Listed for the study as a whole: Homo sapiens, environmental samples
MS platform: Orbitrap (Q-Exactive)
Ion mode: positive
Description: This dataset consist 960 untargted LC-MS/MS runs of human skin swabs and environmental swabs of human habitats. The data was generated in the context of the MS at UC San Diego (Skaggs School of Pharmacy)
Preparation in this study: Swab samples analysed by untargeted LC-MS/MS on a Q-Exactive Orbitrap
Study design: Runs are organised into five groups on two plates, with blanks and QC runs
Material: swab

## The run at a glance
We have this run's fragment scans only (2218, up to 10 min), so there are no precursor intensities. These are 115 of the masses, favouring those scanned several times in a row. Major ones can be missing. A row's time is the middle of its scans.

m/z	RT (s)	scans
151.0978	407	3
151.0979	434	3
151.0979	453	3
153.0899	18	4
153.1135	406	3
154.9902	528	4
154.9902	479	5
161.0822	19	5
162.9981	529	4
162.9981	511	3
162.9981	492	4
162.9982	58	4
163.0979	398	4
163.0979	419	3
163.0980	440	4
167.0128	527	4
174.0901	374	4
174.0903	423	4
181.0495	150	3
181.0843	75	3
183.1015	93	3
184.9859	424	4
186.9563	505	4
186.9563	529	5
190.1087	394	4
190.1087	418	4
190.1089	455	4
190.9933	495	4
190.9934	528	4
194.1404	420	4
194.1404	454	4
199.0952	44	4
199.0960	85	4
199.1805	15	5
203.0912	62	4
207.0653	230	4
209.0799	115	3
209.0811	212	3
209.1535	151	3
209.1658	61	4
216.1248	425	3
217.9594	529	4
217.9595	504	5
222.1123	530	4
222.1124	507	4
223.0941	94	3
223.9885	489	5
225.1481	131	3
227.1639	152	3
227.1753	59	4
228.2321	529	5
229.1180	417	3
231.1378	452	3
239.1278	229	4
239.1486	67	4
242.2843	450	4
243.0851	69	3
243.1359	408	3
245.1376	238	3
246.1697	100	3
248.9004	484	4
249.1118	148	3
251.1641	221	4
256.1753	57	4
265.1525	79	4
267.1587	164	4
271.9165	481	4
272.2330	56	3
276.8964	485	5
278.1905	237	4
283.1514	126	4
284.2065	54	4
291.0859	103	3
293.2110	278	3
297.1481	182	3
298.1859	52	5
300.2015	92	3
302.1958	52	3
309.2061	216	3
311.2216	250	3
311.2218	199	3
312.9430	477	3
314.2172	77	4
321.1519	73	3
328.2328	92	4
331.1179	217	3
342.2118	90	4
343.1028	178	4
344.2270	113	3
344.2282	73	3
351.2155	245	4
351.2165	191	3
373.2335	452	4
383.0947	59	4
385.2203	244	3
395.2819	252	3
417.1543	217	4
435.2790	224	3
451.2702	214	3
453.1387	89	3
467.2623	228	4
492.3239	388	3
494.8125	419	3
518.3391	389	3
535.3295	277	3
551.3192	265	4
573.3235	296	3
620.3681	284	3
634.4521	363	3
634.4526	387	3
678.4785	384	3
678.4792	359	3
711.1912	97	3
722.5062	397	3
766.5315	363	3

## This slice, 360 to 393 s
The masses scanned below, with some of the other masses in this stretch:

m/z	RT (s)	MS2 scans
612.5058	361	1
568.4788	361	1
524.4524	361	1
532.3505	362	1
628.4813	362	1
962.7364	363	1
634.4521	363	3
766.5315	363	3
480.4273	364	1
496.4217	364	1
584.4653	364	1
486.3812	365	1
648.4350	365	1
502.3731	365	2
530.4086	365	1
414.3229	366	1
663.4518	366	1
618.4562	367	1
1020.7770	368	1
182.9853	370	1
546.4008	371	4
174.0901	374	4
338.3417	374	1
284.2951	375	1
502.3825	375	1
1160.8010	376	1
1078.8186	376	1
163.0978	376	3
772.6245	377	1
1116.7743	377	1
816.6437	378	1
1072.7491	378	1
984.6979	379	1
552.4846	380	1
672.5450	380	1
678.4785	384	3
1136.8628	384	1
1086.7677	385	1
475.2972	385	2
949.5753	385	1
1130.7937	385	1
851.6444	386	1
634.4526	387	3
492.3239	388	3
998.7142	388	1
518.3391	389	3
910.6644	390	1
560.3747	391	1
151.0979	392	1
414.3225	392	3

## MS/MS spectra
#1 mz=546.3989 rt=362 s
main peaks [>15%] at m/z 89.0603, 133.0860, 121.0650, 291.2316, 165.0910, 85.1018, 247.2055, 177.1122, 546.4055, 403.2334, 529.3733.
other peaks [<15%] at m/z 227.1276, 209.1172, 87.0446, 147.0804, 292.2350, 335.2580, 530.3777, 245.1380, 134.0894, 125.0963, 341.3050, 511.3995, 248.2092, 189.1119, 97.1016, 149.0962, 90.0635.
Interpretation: Tentatively CCCCCCCCCc1ccc(OCCOCCOCCOCCOCCOCCOCCO)cc1 or a related isomer (C29H52O8, [M+NH4]+). Class: Benzene and substituted derivatives.
Ranked candidates for C29H52O8 [M+NH4]+: CCCCCCCCCc1ccc(OCCOCCOCCOCCOCCOCCOCCO)cc1, p=0.22; CCCCCCC(C)(C)c1ccc(OCCOCCOCCOCCOCCOCCOCCO)cc1, p=0.18; not listed, p=0.60
Peak formulas, by exact mass: m/z 546.4055 C29H56NO8+ precursor; m/z 529.3733 C29H53O8+ loss of NH3; m/z 403.2334 C20H35O8+; m/z 341.3050 C21H41O3+; m/z 291.2316 C19H31O2+; m/z 247.2055 C17H27O+; m/z 245.1380 C12H21O5+; m/z 227.1276 C12H19O4+; m/z 209.1172 C12H17O3+; m/z 189.1119 C9H17O4+; m/z 165.0910 C10H13O2+; m/z 149.0962 C10H13O+; m/z 147.0804 C10H11O+; m/z 125.0963 C8H13O+; m/z 121.0650 C8H9O+; m/z 97.1016 C7H13+; m/z 87.0446 C4H7O2+; m/z 85.1018 C6H13+

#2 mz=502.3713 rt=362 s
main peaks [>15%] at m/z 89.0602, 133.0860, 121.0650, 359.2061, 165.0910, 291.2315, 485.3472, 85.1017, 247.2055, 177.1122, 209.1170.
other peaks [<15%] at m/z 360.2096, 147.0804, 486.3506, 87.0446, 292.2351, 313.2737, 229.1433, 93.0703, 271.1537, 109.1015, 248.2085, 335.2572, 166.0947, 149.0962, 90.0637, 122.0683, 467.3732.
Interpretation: Likely formula C27H48O7 ([M+NH4]+, ion C27H52NO7+).
Ranked candidates for C27H48O7 [M+NH4]+: CCCCCCC(C)(C)c1ccc(OCCOCCOCCOCCOCCOCCO)cc1, p=0.21; CCCCCCCCCc1ccc(OCCOCCOCCOCCOCCOCCO)cc1, p=0.14; not listed, p=0.65
Peak formulas, by exact mass: m/z 485.3472 C27H49O7+ loss of NH3; m/z 359.2061 C18H31O7+; m/z 313.2737 C19H37O3+; m/z 271.1537 C14H23O5+; m/z 247.2055 C17H27O+; m/z 229.1433 C12H21O4+; m/z 209.1170 C12H17O3+; m/z 165.0910 C10H13O2+; m/z 149.0962 C10H13O+; m/z 147.0804 C10H11O+; m/z 121.0650 C8H9O+; m/z 109.1015 C8H13+; m/z 93.0703 C7H9+; m/z 87.0446 C4H7O2+; m/z 85.1017 C6H13+

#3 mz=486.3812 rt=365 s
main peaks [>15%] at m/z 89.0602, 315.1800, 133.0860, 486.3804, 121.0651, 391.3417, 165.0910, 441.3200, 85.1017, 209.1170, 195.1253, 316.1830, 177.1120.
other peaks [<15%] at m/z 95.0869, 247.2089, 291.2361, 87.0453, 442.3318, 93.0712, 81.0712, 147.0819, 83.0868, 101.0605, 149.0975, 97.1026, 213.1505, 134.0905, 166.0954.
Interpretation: Likely formula C27H48O6 ([M+NH4]+, ion C27H52NO6+).
Peak formulas, by exact mass: m/z 486.3804 C27H52NO6+ precursor; m/z 441.3200 C25H45O6+ loss of C2H7N; m/z 391.3417 C22H47O5+ loss of C5H5NO; m/z 315.1800 C16H27O6+; m/z 209.1170 C12H17O3+; m/z 195.1253 C11H17NO2+•; m/z 165.0910 C10H13O2+; m/z 121.0651 C8H9O+; m/z 101.0605 C5H9O2+; m/z 85.1017 C6H13+

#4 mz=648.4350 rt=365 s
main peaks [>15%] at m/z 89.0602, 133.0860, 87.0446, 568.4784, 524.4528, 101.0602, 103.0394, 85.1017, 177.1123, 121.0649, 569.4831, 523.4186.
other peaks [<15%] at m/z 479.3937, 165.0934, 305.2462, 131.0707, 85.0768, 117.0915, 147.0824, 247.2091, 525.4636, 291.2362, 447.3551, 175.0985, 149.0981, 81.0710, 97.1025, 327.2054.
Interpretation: Best ion formula, uncertain: C33H62NO11+. This spectrum alone may not be enough to confirm it.
Peak formulas, by exact mass: m/z 479.3937 C26H55O7+; m/z 177.1123 C8H17O4+; m/z 131.0707 C6H11O3+; m/z 121.0649 C8H9O+; m/z 117.0915 C6H13O2+; m/z 103.0394 C4H7O3+; m/z 101.0602 C5H9O2+; m/z 89.0602 C4H9O2+; m/z 87.0446 C4H7O2+; m/z 85.1017 C6H13+

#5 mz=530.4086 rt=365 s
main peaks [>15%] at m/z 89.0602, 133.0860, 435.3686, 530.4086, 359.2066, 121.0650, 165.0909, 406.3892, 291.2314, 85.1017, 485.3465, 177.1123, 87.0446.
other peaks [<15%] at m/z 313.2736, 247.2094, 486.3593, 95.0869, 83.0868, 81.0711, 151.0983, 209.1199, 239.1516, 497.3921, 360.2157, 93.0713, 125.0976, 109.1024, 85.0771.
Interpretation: Fragments with one fitting formula: 121.0650 C8H9O+, 89.0602 C4H9O2+, 87.0446 C4H7O2+, 85.1017 C6H13+. No formula scored well. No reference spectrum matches.

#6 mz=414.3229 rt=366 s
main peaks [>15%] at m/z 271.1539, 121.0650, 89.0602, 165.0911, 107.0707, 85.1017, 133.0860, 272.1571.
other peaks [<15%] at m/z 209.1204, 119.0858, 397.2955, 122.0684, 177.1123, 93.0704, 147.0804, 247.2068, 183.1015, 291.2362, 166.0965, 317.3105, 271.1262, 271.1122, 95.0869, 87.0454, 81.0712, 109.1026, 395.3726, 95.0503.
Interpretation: Likely formula C23H40O5 ([M+NH4]+, ion C23H44NO5+).
Peak formulas, by exact mass: m/z 397.2955 C23H41O5+ loss of NH3; m/z 271.1539 C14H23O5+; m/z 183.1015 C10H15O3+; m/z 165.0911 C10H13O2+; m/z 147.0804 C10H11O+; m/z 121.0650 C8H9O+; m/z 119.0858 C9H11+; m/z 107.0707 C4H11O3+; m/z 93.0704 C7H9+; m/z 85.1017 C6H13+

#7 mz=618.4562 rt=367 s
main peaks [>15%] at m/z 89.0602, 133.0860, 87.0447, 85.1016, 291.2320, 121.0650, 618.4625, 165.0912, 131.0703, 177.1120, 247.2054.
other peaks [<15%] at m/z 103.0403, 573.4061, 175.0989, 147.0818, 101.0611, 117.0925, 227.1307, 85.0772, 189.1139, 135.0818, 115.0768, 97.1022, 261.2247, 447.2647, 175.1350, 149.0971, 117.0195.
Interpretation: Likely formula C33H60O9 ([M+NH4]+, ion C33H64NO9+).
Peak formulas, by exact mass: m/z 618.4625 C33H64NO9+ precursor; m/z 291.2320 C19H31O2+; m/z 247.2054 C17H27O+; m/z 175.0989 C11H13NO+•; m/z 165.0912 C10H13O2+; m/z 149.0971 C10H13O+; m/z 131.0703 C6H11O3+; m/z 121.0650 C8H9O+; m/z 97.1022 C7H13+; m/z 87.0447 C4H7O2+; m/z 85.1016 C6H13+

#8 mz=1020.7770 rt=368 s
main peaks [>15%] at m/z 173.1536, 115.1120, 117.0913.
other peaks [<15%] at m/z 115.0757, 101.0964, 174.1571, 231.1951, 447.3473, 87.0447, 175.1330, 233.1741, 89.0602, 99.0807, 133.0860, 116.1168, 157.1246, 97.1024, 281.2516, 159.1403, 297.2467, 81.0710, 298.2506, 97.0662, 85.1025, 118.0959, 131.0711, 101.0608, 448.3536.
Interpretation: Best ion formula, uncertain: C52H110NO17+.
Ranked candidates for C52H106O17 [M+NH4]+: CCCCOCC(C)OCC(C)OCC(C)OCC(C)OCC(C)OCC(C)OCC(C)OCC(C)OCC(C)OCC(C)OCC(C)OCC(C)OCC(C)OCC(C)OCC(C)OCC(C)O, p=0.48; not listed, p=0.52
Peak formulas, by exact mass: m/z 447.3473 C28H47O4+; m/z 233.1741 C12H25O4+; m/z 231.1951 C13H27O3+; m/z 175.1330 C9H19O3+; m/z 173.1536 C10H21O2+; m/z 117.0913 C6H13O2+; m/z 115.1120 C7H15O+; m/z 115.0757 C6H11O2+; m/z 101.0964 C6H13O+; m/z 99.0807 C6H11O+; m/z 89.0602 C4H9O2+; m/z 87.0447 C4H7O2+

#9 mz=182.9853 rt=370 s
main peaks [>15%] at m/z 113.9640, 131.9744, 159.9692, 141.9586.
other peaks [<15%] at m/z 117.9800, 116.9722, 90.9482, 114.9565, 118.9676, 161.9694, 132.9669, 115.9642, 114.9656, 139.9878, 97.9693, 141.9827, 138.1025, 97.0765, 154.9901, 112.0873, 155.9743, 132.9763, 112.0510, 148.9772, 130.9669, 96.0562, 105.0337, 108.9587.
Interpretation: Likely inorganic or metal-containing ion.

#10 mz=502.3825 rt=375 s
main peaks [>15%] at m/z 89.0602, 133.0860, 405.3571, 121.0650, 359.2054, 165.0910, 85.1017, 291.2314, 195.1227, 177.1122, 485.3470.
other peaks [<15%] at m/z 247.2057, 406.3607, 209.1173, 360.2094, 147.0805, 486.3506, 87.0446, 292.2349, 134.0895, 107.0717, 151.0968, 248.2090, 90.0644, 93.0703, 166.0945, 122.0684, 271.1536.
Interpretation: Fragments with one fitting formula: 121.0650 C8H9O+, 89.0602 C4H9O2+, 87.0446 C4H7O2+, 85.1017 C6H13+. No formula scored well. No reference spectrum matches.

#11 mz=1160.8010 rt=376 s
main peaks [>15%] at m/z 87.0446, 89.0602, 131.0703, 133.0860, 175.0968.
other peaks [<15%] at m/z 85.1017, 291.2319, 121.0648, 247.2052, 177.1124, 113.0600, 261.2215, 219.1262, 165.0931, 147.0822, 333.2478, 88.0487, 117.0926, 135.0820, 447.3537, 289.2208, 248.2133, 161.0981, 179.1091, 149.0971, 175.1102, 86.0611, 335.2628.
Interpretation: Fragments with one fitting formula: 113.0600 C6H9O2+, 89.0602 C4H9O2+, 87.0446 C4H7O2+, 85.1017 C6H13+. No formula scored well. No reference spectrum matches.

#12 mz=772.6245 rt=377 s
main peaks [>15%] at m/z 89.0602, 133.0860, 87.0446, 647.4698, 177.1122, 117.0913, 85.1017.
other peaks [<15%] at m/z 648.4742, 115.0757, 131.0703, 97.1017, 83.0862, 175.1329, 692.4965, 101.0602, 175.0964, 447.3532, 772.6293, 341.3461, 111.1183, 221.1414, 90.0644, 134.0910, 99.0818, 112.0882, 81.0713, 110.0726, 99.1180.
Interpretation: Fragments with one fitting formula: 117.0913 C6H13O2+, 115.0757 C6H11O2+, 101.0602 C5H9O2+, 97.1017 C7H13+, 89.0602 C4H9O2+, 87.0446 C4H7O2+, 85.1017 C6H13+, 83.0862 C6H11+. No formula scored well. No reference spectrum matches.

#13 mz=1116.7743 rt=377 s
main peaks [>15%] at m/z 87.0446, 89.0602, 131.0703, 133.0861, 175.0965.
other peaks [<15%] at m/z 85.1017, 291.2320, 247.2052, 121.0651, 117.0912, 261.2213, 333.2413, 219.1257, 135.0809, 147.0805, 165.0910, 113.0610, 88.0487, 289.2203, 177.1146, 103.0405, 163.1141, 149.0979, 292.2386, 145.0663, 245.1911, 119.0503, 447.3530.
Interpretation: Fragments with one fitting formula: 121.0651 C8H9O+, 117.0912 C6H13O2+, 89.0602 C4H9O2+, 87.0446 C4H7O2+, 85.1017 C6H13+. No formula scored well. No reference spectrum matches.

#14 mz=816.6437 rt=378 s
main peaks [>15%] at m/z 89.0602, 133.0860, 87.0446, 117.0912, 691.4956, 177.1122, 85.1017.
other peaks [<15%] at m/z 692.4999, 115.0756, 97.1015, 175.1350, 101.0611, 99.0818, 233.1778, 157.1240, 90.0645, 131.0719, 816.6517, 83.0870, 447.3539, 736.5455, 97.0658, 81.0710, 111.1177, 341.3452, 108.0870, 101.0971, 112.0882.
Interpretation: Likely formula C42H86O13 ([M+NH4]+, ion C42H90NO13+).
Peak formulas, by exact mass: m/z 816.6517 C42H90NO13+ precursor; m/z 177.1122 C8H17O4+; m/z 117.0912 C6H13O2+; m/z 115.0756 C6H11O2+; m/z 97.1015 C7H13+; m/z 89.0602 C4H9O2+; m/z 87.0446 C4H7O2+; m/z 85.1017 C6H13+

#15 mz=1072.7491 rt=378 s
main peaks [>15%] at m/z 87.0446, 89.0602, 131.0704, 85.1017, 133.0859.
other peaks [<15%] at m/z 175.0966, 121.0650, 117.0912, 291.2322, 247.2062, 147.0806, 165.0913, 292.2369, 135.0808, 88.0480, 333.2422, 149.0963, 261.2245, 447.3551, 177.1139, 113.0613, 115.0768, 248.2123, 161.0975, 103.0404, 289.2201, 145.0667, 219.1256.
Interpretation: Fragments with one fitting formula: 131.0704 C6H11O3+, 121.0650 C8H9O+, 117.0912 C6H13O2+, 89.0602 C4H9O2+, 87.0446 C4H7O2+, 85.1017 C6H13+. No formula scored well. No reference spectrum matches.

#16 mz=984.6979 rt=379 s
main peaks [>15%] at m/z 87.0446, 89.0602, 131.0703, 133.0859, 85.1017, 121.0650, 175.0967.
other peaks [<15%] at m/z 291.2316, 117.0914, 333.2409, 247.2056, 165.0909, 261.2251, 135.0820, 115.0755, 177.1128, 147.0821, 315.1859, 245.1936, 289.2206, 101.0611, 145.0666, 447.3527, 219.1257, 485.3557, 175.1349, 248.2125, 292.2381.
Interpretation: Fragments with one fitting formula: 121.0650 C8H9O+, 117.0914 C6H13O2+, 115.0755 C6H11O2+, 89.0602 C4H9O2+, 87.0446 C4H7O2+, 85.1017 C6H13+. No formula scored well. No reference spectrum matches.

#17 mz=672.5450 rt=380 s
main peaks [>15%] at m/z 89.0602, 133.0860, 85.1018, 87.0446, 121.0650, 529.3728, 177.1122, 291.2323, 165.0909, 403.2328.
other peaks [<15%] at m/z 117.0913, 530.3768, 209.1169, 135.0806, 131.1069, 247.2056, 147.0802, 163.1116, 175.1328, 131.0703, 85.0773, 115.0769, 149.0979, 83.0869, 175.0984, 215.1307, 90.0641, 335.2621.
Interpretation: Tentatively CCCCCCCCCCCCCCCCCCc1ccc(OCCOCCOCCOCCOCCOCCOCCO)cc1 or a related isomer (C38H70O8, [M+NH4]+).
Ranked candidates for C38H70O8 [M+NH4]+: CCCCCCCCCCCCCCCCCCc1ccc(OCCOCCOCCOCCOCCOCCOCCO)cc1, p=0.23; CCCCCCCCCOCCOCCOCCOCCOCCOCCOCCOc1ccc(CCCCCCCCC)cc1 (in silico), p=0.03; not listed, p=0.74
Peak formulas, by exact mass: m/z 529.3728 C29H53O8+; m/z 403.2328 C20H35O8+; m/z 291.2323 C19H31O2+; m/z 247.2056 C17H27O+; m/z 209.1169 C12H17O3+; m/z 175.1328 C9H19O3+; m/z 165.0909 C10H13O2+; m/z 163.1116 C11H15O+; m/z 147.0802 C10H11O+; m/z 131.1069 C7H15O2+; m/z 131.0703 C6H11O3+; m/z 121.0650 C8H9O+; m/z 117.0913 C6H13O2+; m/z 87.0446 C4H7O2+; m/z 85.1018 C6H13+

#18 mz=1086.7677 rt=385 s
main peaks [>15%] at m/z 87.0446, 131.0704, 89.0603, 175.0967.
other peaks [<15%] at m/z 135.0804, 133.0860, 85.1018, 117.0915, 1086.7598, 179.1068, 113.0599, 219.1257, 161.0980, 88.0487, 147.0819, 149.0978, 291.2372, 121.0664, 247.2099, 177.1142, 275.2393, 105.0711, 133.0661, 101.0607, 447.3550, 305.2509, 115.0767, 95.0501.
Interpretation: Fragments with one fitting formula: 117.0915 C6H13O2+, 113.0599 C6H9O2+, 89.0603 C4H9O2+, 87.0446 C4H7O2+, 85.1018 C6H13+. No formula scored well. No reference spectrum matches.

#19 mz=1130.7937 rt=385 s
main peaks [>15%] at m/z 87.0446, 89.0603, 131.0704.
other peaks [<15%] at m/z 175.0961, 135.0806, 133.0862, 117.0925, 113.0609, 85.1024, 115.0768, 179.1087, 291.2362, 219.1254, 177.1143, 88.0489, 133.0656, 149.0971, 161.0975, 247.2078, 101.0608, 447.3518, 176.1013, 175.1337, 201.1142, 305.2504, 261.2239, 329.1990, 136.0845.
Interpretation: Fragments with one fitting formula: 131.0704 C6H11O3+, 89.0603 C4H9O2+, 87.0446 C4H7O2+. No formula scored well. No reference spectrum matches.

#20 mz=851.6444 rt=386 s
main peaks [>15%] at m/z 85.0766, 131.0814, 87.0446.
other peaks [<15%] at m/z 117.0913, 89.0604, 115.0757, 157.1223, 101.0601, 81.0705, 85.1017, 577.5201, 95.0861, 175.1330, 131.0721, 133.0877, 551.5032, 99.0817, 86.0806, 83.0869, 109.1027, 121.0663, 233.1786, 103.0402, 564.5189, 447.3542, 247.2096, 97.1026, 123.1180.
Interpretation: Fragments with one fitting formula: 131.0814 C5H11N2O2+, 117.0913 C6H13O2+, 115.0757 C6H11O2+, 101.0601 C5H9O2+, 89.0604 C4H9O2+, 87.0446 C4H7O2+, 85.1017 C6H13+, 85.0766 C4H9N2+, 81.0705 C6H9+. No formula scored well. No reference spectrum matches.

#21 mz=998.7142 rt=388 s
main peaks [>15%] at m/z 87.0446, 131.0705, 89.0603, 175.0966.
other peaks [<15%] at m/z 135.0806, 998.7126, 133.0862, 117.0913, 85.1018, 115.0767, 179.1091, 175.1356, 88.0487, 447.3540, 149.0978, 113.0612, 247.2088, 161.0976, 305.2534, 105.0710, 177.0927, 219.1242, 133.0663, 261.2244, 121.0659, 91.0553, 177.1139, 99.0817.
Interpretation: Fragments with one fitting formula: 131.0705 C6H11O3+, 117.0913 C6H13O2+, 89.0603 C4H9O2+, 87.0446 C4H7O2+, 85.1018 C6H13+. No formula scored well. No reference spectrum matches.

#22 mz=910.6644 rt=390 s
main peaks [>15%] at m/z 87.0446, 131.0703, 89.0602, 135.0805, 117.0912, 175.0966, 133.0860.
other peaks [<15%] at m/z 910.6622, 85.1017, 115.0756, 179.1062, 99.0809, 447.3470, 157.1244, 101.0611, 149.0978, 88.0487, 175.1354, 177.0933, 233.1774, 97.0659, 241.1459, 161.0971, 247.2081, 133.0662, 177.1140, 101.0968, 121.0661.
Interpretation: Fragments with one fitting formula: 117.0912 C6H13O2+, 115.0756 C6H11O2+, 99.0809 C6H11O+, 89.0602 C4H9O2+, 87.0446 C4H7O2+, 85.1017 C6H13+. No formula scored well. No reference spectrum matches.

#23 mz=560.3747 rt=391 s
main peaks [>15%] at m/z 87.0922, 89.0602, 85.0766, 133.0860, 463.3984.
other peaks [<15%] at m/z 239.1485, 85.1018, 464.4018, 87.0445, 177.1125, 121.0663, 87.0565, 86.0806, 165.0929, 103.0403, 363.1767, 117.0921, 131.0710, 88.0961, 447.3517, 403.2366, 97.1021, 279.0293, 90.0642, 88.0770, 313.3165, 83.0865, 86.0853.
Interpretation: Fragments with one fitting formula: 89.0602 C4H9O2+, 87.0922 C4H11N2+, 87.0445 C4H7O2+, 85.1018 C6H13+, 85.0766 C4H9N2+. No formula scored well. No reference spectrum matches.

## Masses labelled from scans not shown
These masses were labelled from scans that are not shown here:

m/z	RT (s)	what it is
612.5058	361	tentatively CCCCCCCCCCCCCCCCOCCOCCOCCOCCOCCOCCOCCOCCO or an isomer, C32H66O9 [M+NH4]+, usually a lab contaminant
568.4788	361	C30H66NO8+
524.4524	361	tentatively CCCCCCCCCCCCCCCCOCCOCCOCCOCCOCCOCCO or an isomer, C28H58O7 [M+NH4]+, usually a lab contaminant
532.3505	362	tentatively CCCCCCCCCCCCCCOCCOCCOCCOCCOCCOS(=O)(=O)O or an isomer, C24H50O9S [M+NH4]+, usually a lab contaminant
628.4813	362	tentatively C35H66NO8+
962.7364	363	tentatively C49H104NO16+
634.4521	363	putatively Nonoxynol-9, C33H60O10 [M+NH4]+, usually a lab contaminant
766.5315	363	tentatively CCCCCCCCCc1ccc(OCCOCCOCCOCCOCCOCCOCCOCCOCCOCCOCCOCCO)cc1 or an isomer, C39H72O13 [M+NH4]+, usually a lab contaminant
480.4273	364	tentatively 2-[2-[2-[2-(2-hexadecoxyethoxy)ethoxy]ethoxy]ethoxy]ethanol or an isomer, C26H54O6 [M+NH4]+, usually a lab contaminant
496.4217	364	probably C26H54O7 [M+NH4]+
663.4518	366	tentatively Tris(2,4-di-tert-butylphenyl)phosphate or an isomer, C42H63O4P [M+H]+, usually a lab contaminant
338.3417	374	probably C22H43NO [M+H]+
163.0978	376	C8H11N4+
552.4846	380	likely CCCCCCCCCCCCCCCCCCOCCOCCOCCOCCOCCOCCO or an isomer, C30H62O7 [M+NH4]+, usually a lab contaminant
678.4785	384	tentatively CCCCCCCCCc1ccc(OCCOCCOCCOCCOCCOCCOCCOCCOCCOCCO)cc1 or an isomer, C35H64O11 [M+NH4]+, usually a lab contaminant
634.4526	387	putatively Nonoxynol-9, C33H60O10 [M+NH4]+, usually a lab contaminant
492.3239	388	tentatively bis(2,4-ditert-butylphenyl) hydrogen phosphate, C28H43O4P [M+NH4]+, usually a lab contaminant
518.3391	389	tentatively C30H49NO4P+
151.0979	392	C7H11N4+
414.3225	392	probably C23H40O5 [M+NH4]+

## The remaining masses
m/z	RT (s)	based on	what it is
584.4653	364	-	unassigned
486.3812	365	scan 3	probably C27H48O6 [M+NH4]+
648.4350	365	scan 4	tentatively C33H62NO11+
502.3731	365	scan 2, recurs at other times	probably C27H48O7 [M+NH4]+ (perhaps background, or a peak's tail)
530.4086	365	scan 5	unassigned
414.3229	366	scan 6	probably C23H40O5 [M+NH4]+
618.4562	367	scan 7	probably C33H60O9 [M+NH4]+
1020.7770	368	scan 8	tentatively C52H110NO17+
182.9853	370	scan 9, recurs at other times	probably an inorganic or metal-containing ion (perhaps background, or a peak's tail)
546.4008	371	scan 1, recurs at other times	tentatively CCCCCCCCCc1ccc(OCCOCCOCCOCCOCCOCCOCCO)cc1 or an isomer, C29H52O8 [M+NH4]+, usually a lab contaminant (perhaps background, or a peak's tail)
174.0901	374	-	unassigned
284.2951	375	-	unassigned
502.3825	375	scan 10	unassigned
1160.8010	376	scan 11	unassigned
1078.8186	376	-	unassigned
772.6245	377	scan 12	unassigned
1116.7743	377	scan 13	unassigned
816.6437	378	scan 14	probably C42H86O13 [M+NH4]+
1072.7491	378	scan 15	unassigned
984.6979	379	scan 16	unassigned
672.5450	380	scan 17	tentatively CCCCCCCCCCCCCCCCCCc1ccc(OCCOCCOCCOCCOCCOCCOCCO)cc1 or an isomer, C38H70O8 [M+NH4]+, usually a lab contaminant
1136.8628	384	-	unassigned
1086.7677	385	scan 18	unassigned
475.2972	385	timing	probably [M+H]+ of the molecule that gives 492.3239 (C28H43O4P), usually a lab contaminant
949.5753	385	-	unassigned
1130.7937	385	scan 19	unassigned
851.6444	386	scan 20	unassigned
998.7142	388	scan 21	unassigned
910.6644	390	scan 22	unassigned
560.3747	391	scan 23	unassigned

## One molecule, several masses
- At 388 s, 2 masses probably come from one molecule, tentatively bis(2,4-ditert-butylphenyl) hydrogen phosphate (C28H43O4P), usually a lab contaminant: 492.3239 [M+NH4]+ and 475.2972 [M+H]+.